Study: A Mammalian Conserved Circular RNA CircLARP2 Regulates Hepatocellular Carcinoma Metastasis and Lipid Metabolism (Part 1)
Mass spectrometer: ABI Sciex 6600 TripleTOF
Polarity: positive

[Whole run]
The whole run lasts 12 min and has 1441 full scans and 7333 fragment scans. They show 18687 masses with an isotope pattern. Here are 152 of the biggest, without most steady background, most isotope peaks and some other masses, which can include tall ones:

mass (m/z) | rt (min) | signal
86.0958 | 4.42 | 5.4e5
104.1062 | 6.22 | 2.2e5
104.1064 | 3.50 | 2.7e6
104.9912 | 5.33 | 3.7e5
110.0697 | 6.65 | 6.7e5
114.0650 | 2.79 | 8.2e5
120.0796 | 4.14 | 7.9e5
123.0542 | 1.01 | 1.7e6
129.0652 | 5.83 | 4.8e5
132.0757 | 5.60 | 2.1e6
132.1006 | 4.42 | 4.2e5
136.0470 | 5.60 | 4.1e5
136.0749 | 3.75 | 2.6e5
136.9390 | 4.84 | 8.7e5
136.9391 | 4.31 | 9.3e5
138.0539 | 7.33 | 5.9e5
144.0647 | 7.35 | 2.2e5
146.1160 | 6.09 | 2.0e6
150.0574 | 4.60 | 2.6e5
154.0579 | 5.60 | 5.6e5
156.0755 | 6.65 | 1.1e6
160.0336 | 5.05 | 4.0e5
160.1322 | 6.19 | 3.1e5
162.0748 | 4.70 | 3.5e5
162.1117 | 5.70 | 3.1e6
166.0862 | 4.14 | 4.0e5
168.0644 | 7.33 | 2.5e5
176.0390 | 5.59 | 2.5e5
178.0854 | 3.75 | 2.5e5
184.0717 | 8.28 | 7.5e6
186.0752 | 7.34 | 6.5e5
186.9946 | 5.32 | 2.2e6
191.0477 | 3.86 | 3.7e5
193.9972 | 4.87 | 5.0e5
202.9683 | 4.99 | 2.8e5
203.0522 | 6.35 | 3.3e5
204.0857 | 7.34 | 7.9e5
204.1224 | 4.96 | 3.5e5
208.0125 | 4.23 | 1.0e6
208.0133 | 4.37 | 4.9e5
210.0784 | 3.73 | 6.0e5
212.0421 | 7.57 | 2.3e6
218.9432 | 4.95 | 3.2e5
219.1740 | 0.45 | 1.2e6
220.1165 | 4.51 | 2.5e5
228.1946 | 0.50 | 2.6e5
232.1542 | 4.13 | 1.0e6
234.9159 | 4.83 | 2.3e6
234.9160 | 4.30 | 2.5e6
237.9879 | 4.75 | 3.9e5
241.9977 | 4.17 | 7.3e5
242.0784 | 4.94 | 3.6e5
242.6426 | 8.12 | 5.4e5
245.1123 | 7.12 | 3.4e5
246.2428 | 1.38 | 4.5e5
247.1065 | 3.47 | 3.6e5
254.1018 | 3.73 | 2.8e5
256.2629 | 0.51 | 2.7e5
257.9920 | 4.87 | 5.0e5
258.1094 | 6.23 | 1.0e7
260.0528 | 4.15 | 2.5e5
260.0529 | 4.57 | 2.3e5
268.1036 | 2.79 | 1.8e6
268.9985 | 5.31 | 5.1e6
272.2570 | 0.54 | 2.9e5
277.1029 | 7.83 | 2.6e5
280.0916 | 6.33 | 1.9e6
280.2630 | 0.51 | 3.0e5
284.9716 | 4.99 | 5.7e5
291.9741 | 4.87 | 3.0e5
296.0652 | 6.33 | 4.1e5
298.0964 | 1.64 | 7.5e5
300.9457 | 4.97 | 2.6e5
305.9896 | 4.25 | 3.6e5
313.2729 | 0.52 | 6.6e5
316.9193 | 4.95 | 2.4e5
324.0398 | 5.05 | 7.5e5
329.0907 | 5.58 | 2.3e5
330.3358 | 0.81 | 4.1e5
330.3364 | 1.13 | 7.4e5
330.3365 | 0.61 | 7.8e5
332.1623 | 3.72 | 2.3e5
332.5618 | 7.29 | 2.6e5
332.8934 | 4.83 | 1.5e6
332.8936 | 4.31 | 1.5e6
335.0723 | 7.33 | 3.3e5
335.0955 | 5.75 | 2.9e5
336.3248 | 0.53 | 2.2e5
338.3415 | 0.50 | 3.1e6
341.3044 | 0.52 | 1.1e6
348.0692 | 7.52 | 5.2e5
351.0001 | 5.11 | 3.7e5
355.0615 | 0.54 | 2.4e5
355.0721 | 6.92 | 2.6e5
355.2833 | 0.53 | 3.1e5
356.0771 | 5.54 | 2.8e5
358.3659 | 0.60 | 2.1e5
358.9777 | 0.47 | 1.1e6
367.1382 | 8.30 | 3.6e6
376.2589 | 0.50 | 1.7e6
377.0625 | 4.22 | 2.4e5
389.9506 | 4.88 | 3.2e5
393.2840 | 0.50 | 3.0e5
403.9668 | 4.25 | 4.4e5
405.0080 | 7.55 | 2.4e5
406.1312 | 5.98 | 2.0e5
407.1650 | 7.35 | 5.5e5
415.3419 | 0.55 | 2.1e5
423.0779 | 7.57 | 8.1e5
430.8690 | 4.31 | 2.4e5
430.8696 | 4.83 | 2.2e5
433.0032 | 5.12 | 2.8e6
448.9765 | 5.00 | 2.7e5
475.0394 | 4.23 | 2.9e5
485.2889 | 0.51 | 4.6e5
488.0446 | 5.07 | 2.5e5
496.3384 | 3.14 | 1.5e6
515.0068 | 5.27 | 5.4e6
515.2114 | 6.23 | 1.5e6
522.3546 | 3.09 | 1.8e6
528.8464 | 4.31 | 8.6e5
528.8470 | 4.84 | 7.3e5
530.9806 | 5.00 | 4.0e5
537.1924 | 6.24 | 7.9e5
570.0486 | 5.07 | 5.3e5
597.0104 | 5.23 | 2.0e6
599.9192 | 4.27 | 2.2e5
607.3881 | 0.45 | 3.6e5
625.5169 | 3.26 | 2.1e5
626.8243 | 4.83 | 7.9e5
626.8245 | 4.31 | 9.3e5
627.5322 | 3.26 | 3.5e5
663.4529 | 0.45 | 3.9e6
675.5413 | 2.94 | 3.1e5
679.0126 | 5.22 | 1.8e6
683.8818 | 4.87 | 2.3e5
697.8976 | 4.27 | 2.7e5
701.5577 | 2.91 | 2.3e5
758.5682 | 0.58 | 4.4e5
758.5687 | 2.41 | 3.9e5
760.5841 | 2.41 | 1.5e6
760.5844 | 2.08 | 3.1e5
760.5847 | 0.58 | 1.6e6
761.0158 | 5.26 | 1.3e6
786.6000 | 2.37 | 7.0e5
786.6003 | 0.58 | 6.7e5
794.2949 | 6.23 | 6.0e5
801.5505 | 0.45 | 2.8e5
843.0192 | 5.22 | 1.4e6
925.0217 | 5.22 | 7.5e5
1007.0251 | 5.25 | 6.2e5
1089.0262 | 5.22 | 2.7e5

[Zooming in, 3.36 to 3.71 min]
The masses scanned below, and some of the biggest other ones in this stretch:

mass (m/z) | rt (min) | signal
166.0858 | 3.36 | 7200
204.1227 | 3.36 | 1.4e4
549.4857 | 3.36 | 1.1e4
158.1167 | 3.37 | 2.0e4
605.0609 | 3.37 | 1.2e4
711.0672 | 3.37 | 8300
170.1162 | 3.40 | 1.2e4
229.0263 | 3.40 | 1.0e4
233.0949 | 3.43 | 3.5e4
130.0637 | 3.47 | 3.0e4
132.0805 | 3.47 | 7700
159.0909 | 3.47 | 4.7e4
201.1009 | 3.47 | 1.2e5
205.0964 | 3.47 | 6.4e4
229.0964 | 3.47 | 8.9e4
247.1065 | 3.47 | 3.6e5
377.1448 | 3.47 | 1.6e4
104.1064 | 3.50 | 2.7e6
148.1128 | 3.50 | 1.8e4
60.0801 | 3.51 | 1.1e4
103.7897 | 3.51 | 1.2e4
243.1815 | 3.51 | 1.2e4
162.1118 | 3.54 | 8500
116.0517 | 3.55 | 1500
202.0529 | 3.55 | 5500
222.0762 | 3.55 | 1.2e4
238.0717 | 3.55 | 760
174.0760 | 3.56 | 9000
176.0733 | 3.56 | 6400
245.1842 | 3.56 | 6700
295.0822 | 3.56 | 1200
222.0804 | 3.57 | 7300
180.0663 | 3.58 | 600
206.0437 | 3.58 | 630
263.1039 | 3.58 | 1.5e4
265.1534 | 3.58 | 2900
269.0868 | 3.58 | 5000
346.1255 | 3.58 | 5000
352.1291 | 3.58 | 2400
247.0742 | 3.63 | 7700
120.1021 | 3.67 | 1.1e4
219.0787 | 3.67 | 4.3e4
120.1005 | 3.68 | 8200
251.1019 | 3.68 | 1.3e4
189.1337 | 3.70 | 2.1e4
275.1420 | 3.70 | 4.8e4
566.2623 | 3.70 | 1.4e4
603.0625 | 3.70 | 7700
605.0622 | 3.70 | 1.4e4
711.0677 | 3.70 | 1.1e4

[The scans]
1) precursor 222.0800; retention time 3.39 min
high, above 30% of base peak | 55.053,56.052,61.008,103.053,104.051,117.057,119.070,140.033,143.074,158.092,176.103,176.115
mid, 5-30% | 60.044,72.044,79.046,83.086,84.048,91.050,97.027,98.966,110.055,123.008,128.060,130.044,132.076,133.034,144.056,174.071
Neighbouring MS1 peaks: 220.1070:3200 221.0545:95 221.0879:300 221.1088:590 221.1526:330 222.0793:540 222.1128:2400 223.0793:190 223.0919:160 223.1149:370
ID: Composition C8H16NO4S+; not identified further. A better scan would help confirm this. The spectrum may be mixed.

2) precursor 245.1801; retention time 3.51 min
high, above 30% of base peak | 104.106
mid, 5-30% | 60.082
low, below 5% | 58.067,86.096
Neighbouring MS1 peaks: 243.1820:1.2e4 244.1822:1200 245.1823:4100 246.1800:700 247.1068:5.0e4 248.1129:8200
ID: Small ions: 60.082 C3H10N+. No confident formula. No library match.

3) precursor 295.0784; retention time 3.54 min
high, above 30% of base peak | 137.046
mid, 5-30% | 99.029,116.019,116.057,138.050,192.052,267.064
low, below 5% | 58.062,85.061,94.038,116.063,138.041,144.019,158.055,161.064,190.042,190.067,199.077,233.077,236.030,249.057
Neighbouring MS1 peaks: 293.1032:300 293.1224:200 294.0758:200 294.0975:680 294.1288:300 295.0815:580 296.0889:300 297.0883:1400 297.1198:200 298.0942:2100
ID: No confident formula. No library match.

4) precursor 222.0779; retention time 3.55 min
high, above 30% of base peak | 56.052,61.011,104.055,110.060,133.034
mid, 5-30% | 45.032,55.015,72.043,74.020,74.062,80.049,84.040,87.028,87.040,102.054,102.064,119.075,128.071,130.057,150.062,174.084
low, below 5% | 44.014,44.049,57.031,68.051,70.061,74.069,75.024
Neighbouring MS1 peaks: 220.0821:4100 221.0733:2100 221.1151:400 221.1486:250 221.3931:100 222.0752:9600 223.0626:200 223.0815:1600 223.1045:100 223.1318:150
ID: Composition C8H16NO4S+; not identified further. A better scan would help confirm this. Much of the strong signal is not assigned to this ion.

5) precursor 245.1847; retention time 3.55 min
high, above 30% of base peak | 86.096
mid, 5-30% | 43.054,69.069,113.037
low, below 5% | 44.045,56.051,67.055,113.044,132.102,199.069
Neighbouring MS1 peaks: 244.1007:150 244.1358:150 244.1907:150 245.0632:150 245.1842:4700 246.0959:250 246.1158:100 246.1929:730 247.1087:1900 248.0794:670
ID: Likely formula C12H24N2O3 ([M+H]+, ion C12H25N2O3+). Likely class: Carboxylic acids and derivatives.
Structure candidates for C12H24N2O3 [M+H]+, most likely first: 6% Isoleucylisoleucine, CCC(C)C(N)C(=O)NC(C(=O)O)C(C)CC; 5% Leucylleucine, CC(C)CC(N)C(=O)NC(CC(C)C)C(=O)O; 5% H-Leu-Ile-OH, CCC(C)C(NC(=O)C(N)CC(C)C)C(=O)O; 4% H-Ile-Leu-OH, CCC(C)C(N)C(=O)NC(CC(C)C)C(=O)O; 80% none of these
Fragment ions: 43.054 = C3H7+; 69.069 = C5H9+; 86.096 = C5H12N+

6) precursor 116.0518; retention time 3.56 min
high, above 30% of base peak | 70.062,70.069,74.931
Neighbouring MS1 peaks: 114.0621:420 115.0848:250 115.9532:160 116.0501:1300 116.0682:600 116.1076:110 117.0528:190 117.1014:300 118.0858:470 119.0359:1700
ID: Ion formula probably C5H10NS+. A better scan would help confirm this. Much of the strong signal is not assigned to this ion.

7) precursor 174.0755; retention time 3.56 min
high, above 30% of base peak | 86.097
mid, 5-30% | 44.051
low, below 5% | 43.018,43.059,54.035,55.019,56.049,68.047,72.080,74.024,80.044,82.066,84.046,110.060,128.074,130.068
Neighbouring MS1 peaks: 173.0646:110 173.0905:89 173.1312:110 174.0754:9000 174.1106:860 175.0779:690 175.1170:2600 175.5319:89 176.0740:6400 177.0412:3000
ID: Ion formula probably C7H12NO4+. This spectrum alone may not be enough to confirm it.
Fragment ions: 43.018 = C2H3O+; 56.049 = C3H6N+; 74.024 = C2H4NO2+; 84.046 = C4H6NO+ (C3H6O3 lost); 86.097 = C5H12N+ (C2O4 lost); 110.060 = C6H8NO+ (CH2O2 + H2O lost)

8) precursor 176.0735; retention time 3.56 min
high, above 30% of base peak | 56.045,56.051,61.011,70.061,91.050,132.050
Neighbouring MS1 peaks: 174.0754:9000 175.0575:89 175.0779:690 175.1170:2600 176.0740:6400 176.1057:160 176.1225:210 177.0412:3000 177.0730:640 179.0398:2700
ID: Composition C7H14NO2S+; not identified further. A better scan would help confirm this.
Fragment ions: 56.051 = C3H6N+; 61.011 = C2H5S+

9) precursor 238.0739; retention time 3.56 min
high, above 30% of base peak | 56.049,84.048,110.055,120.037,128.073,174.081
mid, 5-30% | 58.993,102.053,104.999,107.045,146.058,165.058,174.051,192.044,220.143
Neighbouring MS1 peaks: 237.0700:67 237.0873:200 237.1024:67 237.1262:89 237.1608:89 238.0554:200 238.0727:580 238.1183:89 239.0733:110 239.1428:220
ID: Ion formula probably C8H16NO5S+. This spectrum alone may not be enough to confirm it.

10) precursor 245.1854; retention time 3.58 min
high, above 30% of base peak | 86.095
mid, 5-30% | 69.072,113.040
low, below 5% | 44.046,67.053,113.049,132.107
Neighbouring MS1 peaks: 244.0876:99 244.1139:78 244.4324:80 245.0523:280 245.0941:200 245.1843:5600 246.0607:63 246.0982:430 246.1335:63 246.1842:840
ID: Ion formula probably C12H25N2O3+. A better scan would help confirm this. Much of the strong signal is not assigned to this ion.

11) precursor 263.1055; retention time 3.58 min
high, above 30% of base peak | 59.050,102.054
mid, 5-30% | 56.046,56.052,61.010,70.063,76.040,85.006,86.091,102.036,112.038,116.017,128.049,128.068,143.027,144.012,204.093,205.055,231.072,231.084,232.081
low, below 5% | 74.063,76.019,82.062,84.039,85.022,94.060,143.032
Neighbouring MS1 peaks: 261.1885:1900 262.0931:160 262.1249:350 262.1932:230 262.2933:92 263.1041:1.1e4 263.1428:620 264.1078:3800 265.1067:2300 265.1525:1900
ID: Small ions: 102.054 C4H8NO2+, 76.040 C2H6NO2+, 59.050 C3H7O+. No confident formula. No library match.

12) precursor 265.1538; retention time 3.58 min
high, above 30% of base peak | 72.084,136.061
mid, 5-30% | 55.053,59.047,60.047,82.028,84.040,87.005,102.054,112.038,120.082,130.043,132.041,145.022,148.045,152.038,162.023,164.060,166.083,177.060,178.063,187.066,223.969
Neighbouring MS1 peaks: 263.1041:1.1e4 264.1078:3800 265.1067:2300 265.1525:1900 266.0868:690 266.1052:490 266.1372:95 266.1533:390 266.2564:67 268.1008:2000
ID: Ion formula probably C14H21N2O3+. Much of the strong signal is not assigned to this ion. The spectrum may be mixed.

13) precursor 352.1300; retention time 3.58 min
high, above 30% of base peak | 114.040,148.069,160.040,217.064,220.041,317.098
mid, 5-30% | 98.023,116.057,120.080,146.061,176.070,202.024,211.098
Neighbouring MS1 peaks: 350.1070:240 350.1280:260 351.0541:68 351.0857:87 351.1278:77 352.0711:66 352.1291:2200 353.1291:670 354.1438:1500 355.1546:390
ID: Composition C16H22N3O4S+; not identified further.
Fragment ions: 98.023 = C4H4NO2+; 120.080 = C8H10N+; 160.040 = C9H6NO2+; 176.070 = C10H10NO2+; 217.064 = C8H13N2O3S+; 220.041 = C11H10NO2S+; 317.098 = C16H17N2O3S+ (H2O + NH3 lost)

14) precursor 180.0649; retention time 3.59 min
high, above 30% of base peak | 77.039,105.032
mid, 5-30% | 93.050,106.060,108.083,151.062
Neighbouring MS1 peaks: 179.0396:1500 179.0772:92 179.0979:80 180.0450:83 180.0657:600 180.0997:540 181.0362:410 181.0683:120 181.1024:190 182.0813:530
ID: Composition C9H10NO3+; not identified further. Likely class: Benzene and substituted derivatives.
Fragment ions: 77.039 = C6H5+; 105.032 = C7H5O+ (C2H5NO2 lost)

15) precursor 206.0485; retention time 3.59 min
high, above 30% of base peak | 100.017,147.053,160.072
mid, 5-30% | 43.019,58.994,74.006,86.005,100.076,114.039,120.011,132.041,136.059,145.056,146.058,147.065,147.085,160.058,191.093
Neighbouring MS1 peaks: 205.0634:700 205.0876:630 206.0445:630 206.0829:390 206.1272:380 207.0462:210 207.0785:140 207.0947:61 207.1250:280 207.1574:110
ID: Mass differences fit C5H8O4 to 74.006. Tentative formulas, best first: C7H12NO4S+, score 0.42. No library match.

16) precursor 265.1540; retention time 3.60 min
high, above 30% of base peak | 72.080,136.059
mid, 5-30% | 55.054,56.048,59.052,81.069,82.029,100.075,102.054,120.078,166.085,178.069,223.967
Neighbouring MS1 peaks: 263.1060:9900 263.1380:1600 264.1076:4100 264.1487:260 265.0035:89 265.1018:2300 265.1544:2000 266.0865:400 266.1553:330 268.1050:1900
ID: Ion formula probably C14H21N2O3+. A better scan would help confirm this. The spectrum may be mixed.

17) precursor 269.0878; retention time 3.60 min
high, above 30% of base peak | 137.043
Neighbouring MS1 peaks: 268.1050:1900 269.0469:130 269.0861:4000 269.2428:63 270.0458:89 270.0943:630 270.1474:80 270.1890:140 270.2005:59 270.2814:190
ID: Composition C10H13N4O5+; not identified further.
Structure candidates for C10H12N4O5 [M+H]+, most likely first: 13% Inosine, O=c1nc[nH]c2c1ncn2C1OC(CO)C(O)C1O; 10% Allopurinol riboside, OCC1OC(n2ncc3c(O)ncnc32)C(O)C1O; 77% none of these

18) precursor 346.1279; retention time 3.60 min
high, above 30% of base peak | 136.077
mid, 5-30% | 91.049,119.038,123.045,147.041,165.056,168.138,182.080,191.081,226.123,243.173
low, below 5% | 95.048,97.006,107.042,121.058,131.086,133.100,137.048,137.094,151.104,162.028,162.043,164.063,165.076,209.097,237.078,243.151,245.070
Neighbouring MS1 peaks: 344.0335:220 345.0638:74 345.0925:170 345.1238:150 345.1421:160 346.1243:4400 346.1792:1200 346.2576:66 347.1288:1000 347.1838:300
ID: Ion formula probably C18H20NO6+. A better scan would help confirm this.

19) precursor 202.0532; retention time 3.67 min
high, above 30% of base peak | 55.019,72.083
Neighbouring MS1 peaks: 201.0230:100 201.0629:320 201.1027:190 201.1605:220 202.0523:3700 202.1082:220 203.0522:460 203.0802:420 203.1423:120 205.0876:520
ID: Composition C8H12NO3S+; not identified further. Another ion of the same compound would help confirm this.

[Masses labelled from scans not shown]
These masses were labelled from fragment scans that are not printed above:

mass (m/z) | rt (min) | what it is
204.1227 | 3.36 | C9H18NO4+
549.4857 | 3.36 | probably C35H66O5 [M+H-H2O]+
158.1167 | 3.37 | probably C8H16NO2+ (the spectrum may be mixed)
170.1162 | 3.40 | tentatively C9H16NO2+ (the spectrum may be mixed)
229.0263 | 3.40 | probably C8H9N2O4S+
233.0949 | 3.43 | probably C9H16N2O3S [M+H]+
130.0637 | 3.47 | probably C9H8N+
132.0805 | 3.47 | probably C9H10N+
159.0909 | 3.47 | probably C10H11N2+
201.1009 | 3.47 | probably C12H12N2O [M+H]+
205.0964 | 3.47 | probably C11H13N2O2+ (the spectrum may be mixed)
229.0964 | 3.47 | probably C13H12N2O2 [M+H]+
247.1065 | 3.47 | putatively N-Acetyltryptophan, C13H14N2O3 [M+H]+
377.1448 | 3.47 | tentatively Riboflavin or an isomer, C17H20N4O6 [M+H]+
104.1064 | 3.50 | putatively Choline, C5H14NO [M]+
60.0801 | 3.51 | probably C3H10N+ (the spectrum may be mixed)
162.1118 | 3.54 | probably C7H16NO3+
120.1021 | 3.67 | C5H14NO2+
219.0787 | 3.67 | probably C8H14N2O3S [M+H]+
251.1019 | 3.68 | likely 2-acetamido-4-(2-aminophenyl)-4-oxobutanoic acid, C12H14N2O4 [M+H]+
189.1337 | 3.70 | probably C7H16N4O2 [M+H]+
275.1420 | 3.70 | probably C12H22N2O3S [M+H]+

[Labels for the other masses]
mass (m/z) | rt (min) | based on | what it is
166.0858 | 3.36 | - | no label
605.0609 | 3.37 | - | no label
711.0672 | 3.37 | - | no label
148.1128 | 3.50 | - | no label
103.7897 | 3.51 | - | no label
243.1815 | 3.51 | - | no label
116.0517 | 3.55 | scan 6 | tentatively C5H10NS+ (the spectrum may be mixed)
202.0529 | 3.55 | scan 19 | probably C8H12NO3S+
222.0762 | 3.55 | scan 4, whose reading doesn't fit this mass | no label
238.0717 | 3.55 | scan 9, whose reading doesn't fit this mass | no label
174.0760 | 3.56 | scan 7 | tentatively C7H12NO4+
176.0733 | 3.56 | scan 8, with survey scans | probably an isotope peak of 174.0760, and not the ion that its scan alone suggests
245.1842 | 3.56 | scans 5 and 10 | probably C12H24N2O3 [M+H]+
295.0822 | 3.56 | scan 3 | no label
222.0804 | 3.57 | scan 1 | probably C8H16NO4S+ (the spectrum may be mixed)
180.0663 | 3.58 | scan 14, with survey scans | probably an isotope peak of 178.0675, and not the ion that its scan alone suggests
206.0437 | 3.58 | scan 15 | no label
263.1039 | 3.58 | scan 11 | no label
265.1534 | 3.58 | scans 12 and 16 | tentatively C14H21N2O3+ (the spectrum may be mixed)
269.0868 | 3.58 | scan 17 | C10H13N4O5+
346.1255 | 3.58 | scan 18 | tentatively C18H20NO6+
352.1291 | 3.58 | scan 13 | C16H22N3O4S+
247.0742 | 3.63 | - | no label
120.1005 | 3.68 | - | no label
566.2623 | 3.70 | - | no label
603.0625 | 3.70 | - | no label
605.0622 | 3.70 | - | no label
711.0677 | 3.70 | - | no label